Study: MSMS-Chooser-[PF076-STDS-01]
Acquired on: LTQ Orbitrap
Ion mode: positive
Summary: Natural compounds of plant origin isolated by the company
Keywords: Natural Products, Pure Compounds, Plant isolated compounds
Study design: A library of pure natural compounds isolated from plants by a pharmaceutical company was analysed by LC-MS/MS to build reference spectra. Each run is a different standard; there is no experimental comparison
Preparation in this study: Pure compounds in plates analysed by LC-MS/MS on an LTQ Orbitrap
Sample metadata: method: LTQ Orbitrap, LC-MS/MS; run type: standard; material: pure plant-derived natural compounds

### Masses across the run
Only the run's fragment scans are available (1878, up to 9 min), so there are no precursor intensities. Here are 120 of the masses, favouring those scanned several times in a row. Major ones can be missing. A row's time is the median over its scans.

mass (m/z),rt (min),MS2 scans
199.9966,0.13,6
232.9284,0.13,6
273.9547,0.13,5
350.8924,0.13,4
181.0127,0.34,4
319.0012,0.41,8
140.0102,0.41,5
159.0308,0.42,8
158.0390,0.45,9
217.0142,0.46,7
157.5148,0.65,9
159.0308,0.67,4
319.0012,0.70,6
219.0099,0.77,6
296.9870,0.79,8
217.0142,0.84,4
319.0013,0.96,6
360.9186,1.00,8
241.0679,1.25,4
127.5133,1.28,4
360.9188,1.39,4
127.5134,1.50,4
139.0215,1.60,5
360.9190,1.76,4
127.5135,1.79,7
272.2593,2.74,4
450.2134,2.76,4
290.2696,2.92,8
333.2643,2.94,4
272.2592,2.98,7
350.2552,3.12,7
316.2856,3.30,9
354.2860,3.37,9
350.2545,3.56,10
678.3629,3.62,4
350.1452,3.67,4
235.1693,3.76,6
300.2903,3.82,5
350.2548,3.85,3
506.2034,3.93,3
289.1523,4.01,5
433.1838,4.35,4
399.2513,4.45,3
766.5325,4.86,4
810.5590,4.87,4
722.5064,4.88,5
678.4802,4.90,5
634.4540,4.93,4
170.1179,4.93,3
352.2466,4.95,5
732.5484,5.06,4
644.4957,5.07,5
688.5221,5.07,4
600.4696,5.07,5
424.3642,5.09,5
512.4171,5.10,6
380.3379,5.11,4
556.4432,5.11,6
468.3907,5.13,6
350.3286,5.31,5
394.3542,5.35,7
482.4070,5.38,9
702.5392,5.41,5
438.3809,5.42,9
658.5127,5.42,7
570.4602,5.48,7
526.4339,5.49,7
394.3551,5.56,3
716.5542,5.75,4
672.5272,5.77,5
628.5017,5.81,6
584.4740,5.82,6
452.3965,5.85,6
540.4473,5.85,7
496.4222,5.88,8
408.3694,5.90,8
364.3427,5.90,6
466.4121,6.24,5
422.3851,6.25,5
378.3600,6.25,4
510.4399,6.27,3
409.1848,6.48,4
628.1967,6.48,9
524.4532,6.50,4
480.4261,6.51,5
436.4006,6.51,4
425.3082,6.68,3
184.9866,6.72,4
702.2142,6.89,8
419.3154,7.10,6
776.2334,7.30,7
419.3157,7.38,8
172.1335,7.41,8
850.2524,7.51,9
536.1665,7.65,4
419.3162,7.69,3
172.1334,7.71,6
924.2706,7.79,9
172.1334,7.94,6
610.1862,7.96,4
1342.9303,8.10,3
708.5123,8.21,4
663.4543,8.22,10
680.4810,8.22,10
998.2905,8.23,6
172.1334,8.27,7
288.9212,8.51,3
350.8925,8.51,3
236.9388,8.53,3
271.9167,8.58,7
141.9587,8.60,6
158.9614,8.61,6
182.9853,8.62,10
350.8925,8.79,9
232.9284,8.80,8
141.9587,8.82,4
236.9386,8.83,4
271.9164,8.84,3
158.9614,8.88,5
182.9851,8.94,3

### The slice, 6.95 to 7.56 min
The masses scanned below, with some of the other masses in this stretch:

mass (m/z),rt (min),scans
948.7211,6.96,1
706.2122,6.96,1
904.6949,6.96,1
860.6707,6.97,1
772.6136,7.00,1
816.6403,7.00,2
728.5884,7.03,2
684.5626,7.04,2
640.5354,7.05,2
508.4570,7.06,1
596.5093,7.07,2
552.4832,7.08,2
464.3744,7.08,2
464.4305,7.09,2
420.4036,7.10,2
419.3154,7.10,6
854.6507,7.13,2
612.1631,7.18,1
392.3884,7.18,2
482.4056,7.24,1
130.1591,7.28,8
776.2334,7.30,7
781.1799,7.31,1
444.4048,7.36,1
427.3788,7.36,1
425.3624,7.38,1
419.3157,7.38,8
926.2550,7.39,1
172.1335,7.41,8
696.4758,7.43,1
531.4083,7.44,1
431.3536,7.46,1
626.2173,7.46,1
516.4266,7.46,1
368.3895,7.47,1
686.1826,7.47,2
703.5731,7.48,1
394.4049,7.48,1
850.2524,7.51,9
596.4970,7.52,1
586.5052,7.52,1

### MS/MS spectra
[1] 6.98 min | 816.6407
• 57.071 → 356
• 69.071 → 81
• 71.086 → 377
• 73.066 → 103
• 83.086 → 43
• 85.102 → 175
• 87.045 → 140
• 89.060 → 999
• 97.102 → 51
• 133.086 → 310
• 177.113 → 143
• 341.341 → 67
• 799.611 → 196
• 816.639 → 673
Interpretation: Likely formula C42H86O13 ([M+NH4]+, ion C42H90NO13+). Likely class: Organooxygen compounds.
Chance of each structure for C42H86O13 [M+NH4]+: CCCCCCCCCCCCCCCCCCOCCOCCOCCOCCOCCOCCOCCOCCOCCOCCOCCOCCO (49%); other (51%)
Peak assignments: 57.071 C4H9+; 69.071 C5H9+; 71.086 C5H11+; 73.066 C4H9O+; 83.086 C6H11+; 85.102 C6H13+; 87.045 C4H7O2+; 89.060 C4H9O2+; 97.102 C7H13+; 133.086 C6H13O3+; 177.113 C8H17O4+; 341.341 C22H45O2+; 799.611 C42H87O13+ (NH3 lost); 816.639 precursor

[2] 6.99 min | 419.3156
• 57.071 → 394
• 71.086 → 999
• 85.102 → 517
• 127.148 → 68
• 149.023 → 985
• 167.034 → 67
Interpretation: Level 3: related to the [M+H]+ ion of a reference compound, CC(CC(=O)OCC=CCO)C1CCC2C3CCC4CC(O)CCC4(C)C3CCC12C, with -CH2 (-14.0157 Da). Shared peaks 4, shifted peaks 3. That gives C26H42O4 ([M+H]+). Reads as one CH2 fewer (demethylated form or lower homolog). The formula is firmer than the structure.
Peak assignments: 57.071 C4H9+; 71.086 C5H11+; 85.102 C6H13+; 127.148 C9H19+; 149.023 C8H5O3+; 167.034 C8H7O4+

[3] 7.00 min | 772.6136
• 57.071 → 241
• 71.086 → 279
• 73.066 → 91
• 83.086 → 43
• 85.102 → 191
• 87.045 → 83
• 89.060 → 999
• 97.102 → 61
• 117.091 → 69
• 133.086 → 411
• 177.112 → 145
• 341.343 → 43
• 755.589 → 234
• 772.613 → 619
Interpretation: Tentatively CCCCCCCCCCCCCCCCCCOCCOCCOCCOCCOCCOCCOCCOCCOCCOCCOCCO or a related isomer (C40H82O12, [M+NH4]+). Likely class: Organooxygen compounds.
Peak assignments: 57.071 C4H9+; 71.086 C5H11+; 73.066 C4H9O+; 83.086 C6H11+; 85.102 C6H13+; 87.045 C4H7O2+; 89.060 C4H9O2+; 97.102 C7H13+; 117.091 C6H13O2+; 133.086 C6H13O3+; 177.112 C8H17O4+; 341.343 C22H45O2+; 755.589 C40H83O12+ (NH3 lost); 772.613 precursor

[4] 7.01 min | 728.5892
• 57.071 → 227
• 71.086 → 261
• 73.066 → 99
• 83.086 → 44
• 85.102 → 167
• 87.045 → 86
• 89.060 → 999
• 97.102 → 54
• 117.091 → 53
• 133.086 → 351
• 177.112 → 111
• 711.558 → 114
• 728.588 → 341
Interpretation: Tentatively CCCCCCCCCCCCCCCCCCOCCOCCOCCOCCOCCOCCOCCOCCOCCOCCO or a related isomer (C38H78O11, [M+NH4]+). Likely class: Organooxygen compounds.
Peak assignments: 57.071 C4H9+; 71.086 C5H11+; 73.066 C4H9O+; 83.086 C6H11+; 85.102 C6H13+; 87.045 C4H7O2+; 97.102 C7H13+; 117.091 C6H13O2+; 728.588 precursor

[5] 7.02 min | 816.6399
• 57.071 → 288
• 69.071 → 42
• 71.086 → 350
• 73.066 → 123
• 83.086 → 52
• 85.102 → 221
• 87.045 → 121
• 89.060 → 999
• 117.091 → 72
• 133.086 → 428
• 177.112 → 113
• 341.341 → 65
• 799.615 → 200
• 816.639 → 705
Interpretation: Likely formula C42H86O13 ([M+NH4]+, ion C42H90NO13+). Likely class: Organooxygen compounds.
Chance of each structure for C42H86O13 [M+NH4]+: CCCCCCCCCCCCCCCCCCOCCOCCOCCOCCOCCOCCOCCOCCOCCOCCOCCOCCO (49%); other (51%)
Peak assignments: 57.071 C4H9+; 69.071 C5H9+; 71.086 C5H11+; 73.066 C4H9O+; 83.086 C6H11+; 85.102 C6H13+; 87.045 C4H7O2+; 89.060 C4H9O2+; 117.091 C6H13O2+; 133.086 C6H13O3+; 177.112 C8H17O4+; 341.341 C22H45O2+; 799.615 C42H87O13+ (NH3 lost); 816.639 precursor

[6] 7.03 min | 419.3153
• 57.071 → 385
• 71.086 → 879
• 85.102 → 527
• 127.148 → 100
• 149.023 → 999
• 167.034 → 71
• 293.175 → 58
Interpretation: Level 2: Diisononyl phthalate | C26H42O4 | [M+H]+ | c1cccc(C(=O)OCCCCCCC(C)C)c1C(=O)OCCCCCCC(C)C Isomers are not excluded. Class: Benzene and substituted derivatives.
Peak assignments: 57.071 C4H9+; 71.086 C5H11+; 85.102 C6H13+; 149.023 C8H5O3+; 293.175 C17H25O4+ (C9H18 lost)

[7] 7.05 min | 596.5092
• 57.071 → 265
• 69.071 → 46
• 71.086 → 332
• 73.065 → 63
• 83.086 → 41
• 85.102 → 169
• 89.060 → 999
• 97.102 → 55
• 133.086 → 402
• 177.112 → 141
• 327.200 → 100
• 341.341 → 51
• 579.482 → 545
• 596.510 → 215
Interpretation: Tentatively CCCCCCCCCCCCCCCCCCOCCOCCOCCOCCOCCOCCOCCO or a related isomer (C32H66O8, [M+NH4]+). Likely class: Organooxygen compounds.
Peak assignments: 57.071 C4H9+; 69.071 C5H9+; 71.086 C5H11+; 73.065 C4H9O+; 83.086 C6H11+; 85.102 C6H13+; 97.102 C7H13+; 579.482 C32H67O8+ (NH3 lost); 596.510 precursor

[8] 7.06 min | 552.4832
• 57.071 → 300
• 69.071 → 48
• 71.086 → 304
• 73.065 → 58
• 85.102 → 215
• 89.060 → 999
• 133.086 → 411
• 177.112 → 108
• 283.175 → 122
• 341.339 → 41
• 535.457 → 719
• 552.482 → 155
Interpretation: Tentatively CCCCCCCCCCCCCCCCCCOCCOCCOCCOCCOCCOCCO or a related isomer (C30H62O7, [M+NH4]+). Likely class: Organooxygen compounds.
Peak assignments: 57.071 C4H9+; 69.071 C5H9+; 71.086 C5H11+; 73.065 C4H9O+; 85.102 C6H13+; 283.175 C12H27O7+; 535.457 C30H63O7+ (NH3 lost); 552.482 precursor

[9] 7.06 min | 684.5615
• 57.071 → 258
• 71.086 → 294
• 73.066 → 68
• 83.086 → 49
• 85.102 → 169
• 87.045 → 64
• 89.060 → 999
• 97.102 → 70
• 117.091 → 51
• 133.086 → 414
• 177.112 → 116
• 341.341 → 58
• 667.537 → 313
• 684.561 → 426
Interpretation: Tentatively CCCCCCCCCCCCCCCCCCOCCOCCOCCOCCOCCOCCOCCOCCOCCO or a related isomer (C36H74O10, [M+NH4]+). Likely class: Organooxygen compounds.
Peak assignments: 57.071 C4H9+; 71.086 C5H11+; 73.066 C4H9O+; 83.086 C6H11+; 85.102 C6H13+; 87.045 C4H7O2+; 97.102 C7H13+; 117.091 C6H13O2+; 341.341 C22H45O2+; 667.537 C36H75O10+ (NH3 lost); 684.561 precursor

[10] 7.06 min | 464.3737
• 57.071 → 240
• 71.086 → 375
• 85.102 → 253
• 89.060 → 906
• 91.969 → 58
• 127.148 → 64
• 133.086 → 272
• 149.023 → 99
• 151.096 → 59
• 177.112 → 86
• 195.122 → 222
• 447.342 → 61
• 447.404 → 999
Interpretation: Small ions: 127.148 C9H19+, 89.060 C4H9O2+, 85.102 C6H13+, 71.086 C5H11+, 57.071 C4H9+. Often a marker: 89.060 (polyethylene glycol unit); isomers are possible.

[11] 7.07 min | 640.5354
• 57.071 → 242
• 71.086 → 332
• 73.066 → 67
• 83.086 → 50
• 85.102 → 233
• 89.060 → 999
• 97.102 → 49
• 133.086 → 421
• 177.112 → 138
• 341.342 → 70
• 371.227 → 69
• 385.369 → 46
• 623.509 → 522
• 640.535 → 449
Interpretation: Tentatively CCCCCCCCCCCCCCCCCCOCCOCCOCCOCCOCCOCCOCCOCCO or a related isomer (C34H70O9, [M+NH4]+). Likely class: Organooxygen compounds.
Peak assignments: 57.071 C4H9+; 71.086 C5H11+; 73.066 C4H9O+; 83.086 C6H11+; 85.102 C6H13+; 97.102 C7H13+; 341.342 C22H45O2+; 371.227 C16H35O9+; 623.509 C34H71O9+ (NH3 lost); 640.535 precursor

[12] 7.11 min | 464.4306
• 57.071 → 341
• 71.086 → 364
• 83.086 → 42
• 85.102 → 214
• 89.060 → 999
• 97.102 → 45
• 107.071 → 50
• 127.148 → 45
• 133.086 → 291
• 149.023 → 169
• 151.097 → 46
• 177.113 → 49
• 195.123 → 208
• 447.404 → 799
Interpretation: Tentatively 2-[2-[2-(2-octadecoxyethoxy)ethoxy]ethoxy]ethanol, CCCCCCCCCCCCCCCCCCOCCOCCOCCOCCO or a related isomer (C26H54O5, [M+NH4]+). Likely class: Organooxygen compounds.
Peak assignments: 57.071 C4H9+; 71.086 C5H11+; 83.086 C6H11+; 85.102 C6H13+; 97.102 C7H13+; 107.071 C4H11O3+; 127.148 C9H19+; 151.097 C6H15O4+; 195.123 C8H19O5+; 447.404 C26H55O5+ (NH3 lost)

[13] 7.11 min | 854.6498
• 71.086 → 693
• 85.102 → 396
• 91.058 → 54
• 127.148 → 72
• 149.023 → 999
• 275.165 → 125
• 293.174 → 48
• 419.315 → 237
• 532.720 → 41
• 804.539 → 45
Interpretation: Appears at about the same time as scan 6, and the two masses fit one molecule, C26H42O4, as [M+H]+ there and [2M+NH4]+ here. Tentatively Diisononyl phthalate, CC(C)CCCCCCOC(=O)c1ccccc1C(=O)OCCCCCCC(C)C or a related isomer (C26H42O4, [2M+NH4]+). Likely class: Benzene and substituted derivatives. This ion alone may not settle the call.
Peak assignments: 71.086 C5H11+; 85.102 C6H13+; 127.148 C9H19+; 149.023 C8H5O3+; 275.165 C17H23O3+; 293.174 C17H25O4+; 419.315 C26H43O4+

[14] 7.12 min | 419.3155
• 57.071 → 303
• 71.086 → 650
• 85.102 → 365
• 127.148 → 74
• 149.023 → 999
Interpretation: C26H43O4+ fits the precursor's mass; [M+H]+ of C26H42O4. Structure not assigned.
Peak assignments: 57.071 C4H9+; 71.086 C5H11+; 85.102 C6H13+; 127.148 C9H19+; 149.023 C8H5O3+

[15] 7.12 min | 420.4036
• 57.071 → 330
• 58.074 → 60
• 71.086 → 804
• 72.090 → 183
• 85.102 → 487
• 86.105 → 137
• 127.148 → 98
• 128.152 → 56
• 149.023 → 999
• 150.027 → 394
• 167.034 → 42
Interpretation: Likely formula C24H50O4 ([M+NH4]+, ion C24H54NO4+).

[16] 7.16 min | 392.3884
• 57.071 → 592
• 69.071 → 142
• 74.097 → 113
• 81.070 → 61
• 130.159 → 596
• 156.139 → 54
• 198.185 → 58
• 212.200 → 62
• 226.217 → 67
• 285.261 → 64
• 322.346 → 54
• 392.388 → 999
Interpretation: Likely formula C26H49NO ([M+H]+, ion C26H50NO+). Likely class: Fatty Acyls.
Chance of each structure for C26H49NO [M+H]+: N,N-dibutyloctadeca-9,12-dienamide, CCCCCC=CCC=CCCCCCCCC(=O)N(CCCC)CCCC (20%); N-octyloctadeca-9,12-dienamide, CCCCCC=CCC=CCCCCCCCC(=O)NCCCCCCCC (13%); other (67%)
Peak assignments: 57.071 C4H9+; 69.071 C5H9+; 74.097 C4H12N+; 81.070 C6H9+; 130.159 C8H20N+; 156.139 C9H18NO+; 198.185 C12H24NO+ (C14H26 lost); 212.200 C13H26NO+ (C13H24 lost); 226.217 C14H28NO+ (C12H22 lost); 322.346 C22H44N+ (C4H6O lost); 392.388 precursor

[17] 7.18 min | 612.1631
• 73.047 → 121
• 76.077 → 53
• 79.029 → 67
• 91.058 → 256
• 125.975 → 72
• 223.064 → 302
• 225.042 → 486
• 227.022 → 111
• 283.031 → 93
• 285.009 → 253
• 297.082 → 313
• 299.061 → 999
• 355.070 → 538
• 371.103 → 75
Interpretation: Reads as siloxane background ion.

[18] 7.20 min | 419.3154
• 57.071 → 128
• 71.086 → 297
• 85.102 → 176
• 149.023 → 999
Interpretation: Formula C26H42O4 ([M+H]+), rings plus double bonds: 6. No structure assigned.
Peak assignments: 57.071 C4H9+; 71.086 C5H11+; 85.102 C6H13+; 149.023 C8H5O3+

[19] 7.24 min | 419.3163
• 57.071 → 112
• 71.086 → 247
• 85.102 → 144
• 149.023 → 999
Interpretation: Formula C26H42O4 ([M+H]+), rings plus double bonds: 6. No structure assigned.
Peak assignments: 57.071 C4H9+; 71.086 C5H11+; 85.102 C6H13+; 149.023 C8H5O3+

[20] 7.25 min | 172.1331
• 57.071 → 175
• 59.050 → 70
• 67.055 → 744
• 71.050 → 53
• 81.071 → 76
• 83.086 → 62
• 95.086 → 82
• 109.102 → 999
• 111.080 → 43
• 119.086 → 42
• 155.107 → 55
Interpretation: Composition C9H18NO2+; not identified further.
Peak assignments: 57.071 C4H9+ (C5H9NO2 lost); 59.050 C3H7O+ (C6H11NO lost); 67.055 C5H7+ (C4H11NO2 lost); 71.050 C4H7O+ (C5H11NO lost); 81.071 C6H9+ (C3H9NO2 lost); 83.086 C6H11+ (C3H7NO2 lost); 95.086 C7H11+ (C2H7NO2 lost); 109.102 C8H13+ (CH5NO2 lost); 111.080 C7H11O+ (C2H7NO lost); 119.086 C9H11+ (2 H2O + NH3 lost); 155.107 C9H15O2+ (NH3 lost)

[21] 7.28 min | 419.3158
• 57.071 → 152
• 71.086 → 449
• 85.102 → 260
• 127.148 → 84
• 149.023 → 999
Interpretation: Level 4: C26H42O4 | [M+H]+.
Peak assignments: 57.071 C4H9+; 71.086 C5H11+; 85.102 C6H13+; 127.148 C9H19+; 149.023 C8H5O3+

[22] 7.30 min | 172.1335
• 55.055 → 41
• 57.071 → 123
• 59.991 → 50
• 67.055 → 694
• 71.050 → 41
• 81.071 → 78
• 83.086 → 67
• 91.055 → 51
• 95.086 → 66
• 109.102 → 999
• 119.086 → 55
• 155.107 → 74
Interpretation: Composition C9H18NO2+; not identified further.
Peak assignments: 55.055 C4H7+ (C5H11NO2 lost); 57.071 C4H9+ (C5H9NO2 lost); 67.055 C5H7+ (C4H11NO2 lost); 71.050 C4H7O+ (C5H11NO lost); 81.071 C6H9+ (C3H9NO2 lost); 83.086 C6H11+ (C3H7NO2 lost); 91.055 C7H7+; 95.086 C7H11+ (C2H7NO2 lost); 109.102 C8H13+ (CH5NO2 lost); 119.086 C9H11+ (2 H2O + NH3 lost); 155.107 C9H15O2+ (NH3 lost)

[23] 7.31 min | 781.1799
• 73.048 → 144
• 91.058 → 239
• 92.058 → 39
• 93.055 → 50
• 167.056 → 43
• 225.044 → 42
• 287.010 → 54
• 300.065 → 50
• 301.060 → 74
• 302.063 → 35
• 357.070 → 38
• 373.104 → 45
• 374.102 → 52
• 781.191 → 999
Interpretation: Small ions: 93.055 C3H9O3+.

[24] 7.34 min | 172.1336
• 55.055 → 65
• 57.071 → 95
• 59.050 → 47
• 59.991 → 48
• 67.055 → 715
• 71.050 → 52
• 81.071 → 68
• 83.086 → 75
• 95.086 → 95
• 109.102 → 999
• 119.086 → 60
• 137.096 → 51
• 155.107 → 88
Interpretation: Composition C9H18NO2+; not identified further.
Peak assignments: 55.055 C4H7+ (C5H11NO2 lost); 57.071 C4H9+ (C5H9NO2 lost); 59.050 C3H7O+ (C6H11NO lost); 67.055 C5H7+ (C4H11NO2 lost); 71.050 C4H7O+ (C5H11NO lost); 81.071 C6H9+ (C3H9NO2 lost); 83.086 C6H11+ (C3H7NO2 lost); 95.086 C7H11+ (C2H7NO2 lost); 109.102 C8H13+ (CH5NO2 lost); 119.086 C9H11+ (2 H2O + NH3 lost); 137.096 C9H13O+ (H2O + NH3 lost); 155.107 C9H15O2+ (NH3 lost)

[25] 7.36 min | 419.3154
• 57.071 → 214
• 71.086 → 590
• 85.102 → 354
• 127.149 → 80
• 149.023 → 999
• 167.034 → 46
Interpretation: Best formula C26H42O4 as [M+H]+; not identified further.
Peak assignments: 57.071 C4H9+; 71.086 C5H11+; 85.102 C6H13+; 127.149 C9H19+; 149.023 C8H5O3+; 167.034 C8H7O4+

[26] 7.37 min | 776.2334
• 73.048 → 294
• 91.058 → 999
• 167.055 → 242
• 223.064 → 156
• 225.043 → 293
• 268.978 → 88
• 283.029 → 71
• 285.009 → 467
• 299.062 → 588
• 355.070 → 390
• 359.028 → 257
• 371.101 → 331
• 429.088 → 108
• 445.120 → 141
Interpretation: Reads as siloxane background ion.

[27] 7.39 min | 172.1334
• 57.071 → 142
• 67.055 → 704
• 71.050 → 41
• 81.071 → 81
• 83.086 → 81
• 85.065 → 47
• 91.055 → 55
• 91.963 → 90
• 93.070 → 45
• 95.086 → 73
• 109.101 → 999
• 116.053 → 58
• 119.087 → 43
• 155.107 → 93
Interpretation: Composition C9H18NO2+; not identified further.
Peak assignments: 57.071 C4H9+ (C5H9NO2 lost); 67.055 C5H7+ (C4H11NO2 lost); 71.050 C4H7O+ (C5H11NO lost); 81.071 C6H9+ (C3H9NO2 lost); 83.086 C6H11+ (C3H7NO2 lost); 85.065 C5H9O+ (C4H9NO lost); 91.055 C7H7+; 93.070 C7H9+; 95.086 C7H11+ (C2H7NO2 lost); 109.101 C8H13+ (CH5NO2 lost); 119.087 C9H11+ (2 H2O + NH3 lost); 155.107 C9H15O2+ (NH3 lost)

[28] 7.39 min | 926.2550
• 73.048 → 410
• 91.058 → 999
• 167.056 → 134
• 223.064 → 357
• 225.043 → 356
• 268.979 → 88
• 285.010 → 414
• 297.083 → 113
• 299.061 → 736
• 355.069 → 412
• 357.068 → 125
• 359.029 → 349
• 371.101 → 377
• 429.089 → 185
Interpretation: Reads as siloxane background ion.

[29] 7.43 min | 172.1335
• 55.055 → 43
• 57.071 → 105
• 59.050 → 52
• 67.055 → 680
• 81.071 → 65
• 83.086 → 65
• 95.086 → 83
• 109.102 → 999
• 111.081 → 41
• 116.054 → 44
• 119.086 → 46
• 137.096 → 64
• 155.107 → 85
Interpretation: Composition C9H18NO2+; not identified further.
Peak assignments: 55.055 C4H7+ (C5H11NO2 lost); 57.071 C4H9+ (C5H9NO2 lost); 59.050 C3H7O+ (C6H11NO lost); 67.055 C5H7+ (C4H11NO2 lost); 81.071 C6H9+ (C3H9NO2 lost); 83.086 C6H11+ (C3H7NO2 lost); 95.086 C7H11+ (C2H7NO2 lost); 109.102 C8H13+ (CH5NO2 lost); 111.081 C7H11O+ (C2H7NO lost); 119.086 C9H11+ (2 H2O + NH3 lost); 137.096 C9H13O+ (H2O + NH3 lost); 155.107 C9H15O2+ (NH3 lost)

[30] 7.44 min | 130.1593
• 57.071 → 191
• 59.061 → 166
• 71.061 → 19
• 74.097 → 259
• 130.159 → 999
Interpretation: Composition C8H20N+; not identified further. Likely class: Organonitrogen compounds. Possibly formed in the source.
Peak assignments: 57.071 C4H9+ (C4H11N lost); 74.097 C4H12N+ (C4H8 lost); 130.159 precursor

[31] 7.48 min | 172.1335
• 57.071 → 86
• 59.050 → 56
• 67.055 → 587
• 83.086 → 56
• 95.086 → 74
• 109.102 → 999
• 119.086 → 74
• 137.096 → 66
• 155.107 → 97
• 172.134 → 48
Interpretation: Composition C9H18NO2+; not identified further.
Peak assignments: 57.071 C4H9+ (C5H9NO2 lost); 59.050 C3H7O+ (C6H11NO lost); 67.055 C5H7+ (C4H11NO2 lost); 83.086 C6H11+ (C3H7NO2 lost); 95.086 C7H11+ (C2H7NO2 lost); 109.102 C8H13+ (CH5NO2 lost); 119.086 C9H11+ (2 H2O + NH3 lost); 137.096 C9H13O+ (H2O + NH3 lost); 155.107 C9H15O2+ (NH3 lost); 172.134 precursor

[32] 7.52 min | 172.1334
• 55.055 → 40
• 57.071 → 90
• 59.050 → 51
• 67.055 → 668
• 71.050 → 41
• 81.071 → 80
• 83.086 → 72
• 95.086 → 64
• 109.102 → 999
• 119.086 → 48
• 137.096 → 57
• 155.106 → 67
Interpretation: Composition C9H18NO2+; not identified further.
Peak assignments: 55.055 C4H7+ (C5H11NO2 lost); 57.071 C4H9+ (C5H9NO2 lost); 59.050 C3H7O+ (C6H11NO lost); 67.055 C5H7+ (C4H11NO2 lost); 71.050 C4H7O+ (C5H11NO lost); 81.071 C6H9+ (C3H9NO2 lost); 83.086 C6H11+ (C3H7NO2 lost); 95.086 C7H11+ (C2H7NO2 lost); 109.102 C8H13+ (CH5NO2 lost); 119.086 C9H11+ (2 H2O + NH3 lost); 137.096 C9H13O+ (H2O + NH3 lost); 155.106 C9H15O2+ (NH3 lost)

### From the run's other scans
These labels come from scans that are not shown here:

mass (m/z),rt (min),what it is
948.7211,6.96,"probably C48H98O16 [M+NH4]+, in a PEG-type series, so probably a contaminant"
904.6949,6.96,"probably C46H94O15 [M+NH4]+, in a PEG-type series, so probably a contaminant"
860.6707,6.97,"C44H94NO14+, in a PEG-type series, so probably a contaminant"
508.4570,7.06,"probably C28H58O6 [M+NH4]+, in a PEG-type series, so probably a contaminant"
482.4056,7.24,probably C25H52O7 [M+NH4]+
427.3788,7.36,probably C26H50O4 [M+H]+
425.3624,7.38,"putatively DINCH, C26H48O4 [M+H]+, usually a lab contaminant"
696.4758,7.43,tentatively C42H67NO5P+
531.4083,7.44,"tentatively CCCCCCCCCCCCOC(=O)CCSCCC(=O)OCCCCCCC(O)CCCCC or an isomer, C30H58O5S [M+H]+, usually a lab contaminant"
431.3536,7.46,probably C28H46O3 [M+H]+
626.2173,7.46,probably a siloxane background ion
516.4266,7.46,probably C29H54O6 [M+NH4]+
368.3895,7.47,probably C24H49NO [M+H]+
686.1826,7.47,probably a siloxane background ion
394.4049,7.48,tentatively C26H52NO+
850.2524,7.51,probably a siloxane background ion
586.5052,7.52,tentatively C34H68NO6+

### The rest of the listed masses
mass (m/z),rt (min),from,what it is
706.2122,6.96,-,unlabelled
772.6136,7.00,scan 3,"tentatively CCCCCCCCCCCCCCCCCCOCCOCCOCCOCCOCCOCCOCCOCCOCCOCCOCCO or an isomer, C40H82O12 [M+NH4]+, usually a lab contaminant"
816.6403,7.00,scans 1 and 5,"probably C42H86O13 [M+NH4]+, in a PEG-type series, so probably a contaminant"
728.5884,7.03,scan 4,"tentatively CCCCCCCCCCCCCCCCCCOCCOCCOCCOCCOCCOCCOCCOCCOCCOCCO or an isomer, C38H78O11 [M+NH4]+, usually a lab contaminant"
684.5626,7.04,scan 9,"tentatively CCCCCCCCCCCCCCCCCCOCCOCCOCCOCCOCCOCCOCCOCCOCCO or an isomer, C36H74O10 [M+NH4]+, usually a lab contaminant"
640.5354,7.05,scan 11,"tentatively CCCCCCCCCCCCCCCCCCOCCOCCOCCOCCOCCOCCOCCOCCO or an isomer, C34H70O9 [M+NH4]+, usually a lab contaminant"
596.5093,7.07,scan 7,"tentatively CCCCCCCCCCCCCCCCCCOCCOCCOCCOCCOCCOCCOCCO or an isomer, C32H66O8 [M+NH4]+, usually a lab contaminant"
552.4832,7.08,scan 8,"tentatively CCCCCCCCCCCCCCCCCCOCCOCCOCCOCCOCCOCCO or an isomer, C30H62O7 [M+NH4]+, usually a lab contaminant"
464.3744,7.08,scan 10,unlabelled
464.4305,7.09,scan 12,"tentatively 2-[2-[2-(2-octadecoxyethoxy)ethoxy]ethoxy]ethanol or an isomer, C26H54O5 [M+NH4]+, usually a lab contaminant"
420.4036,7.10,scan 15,"probably C24H50O4 [M+NH4]+, in a PEG-type series, so probably a contaminant"
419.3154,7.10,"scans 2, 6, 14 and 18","putatively Diisononyl phthalate or an isomer, C26H42O4 [M+H]+, usually a lab contaminant"
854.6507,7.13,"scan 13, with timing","probably [2M+NH4]+ of the molecule that gives 419.3154 (putatively Diisononyl phthalate or an isomer), usually a lab contaminant"
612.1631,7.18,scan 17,probably a siloxane background ion
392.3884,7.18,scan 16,probably C26H49NO [M+H]+
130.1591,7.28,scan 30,C8H20N+
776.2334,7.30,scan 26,probably a siloxane background ion
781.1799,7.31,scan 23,unlabelled
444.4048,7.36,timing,probably [M+NH4]+ of the molecule that gives 427.3788 (C26H50O4)
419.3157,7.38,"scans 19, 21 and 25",probably C26H42O4 [M+H]+
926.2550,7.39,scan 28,probably a siloxane background ion
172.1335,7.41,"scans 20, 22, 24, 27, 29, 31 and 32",C9H18NO2+
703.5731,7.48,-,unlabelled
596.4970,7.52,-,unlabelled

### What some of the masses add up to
- At 7.10 min, 2 masses probably come from one molecule, putatively Diisononyl phthalate or an isomer (C26H42O4), usually a lab contaminant: 419.3154 [M+H]+ and 854.6507 [2M+NH4]+.
- At 7.36 min, 2 masses probably come from one molecule, C26H50O4: 427.3788 [M+H]+ and 444.4048 [M+NH4]+.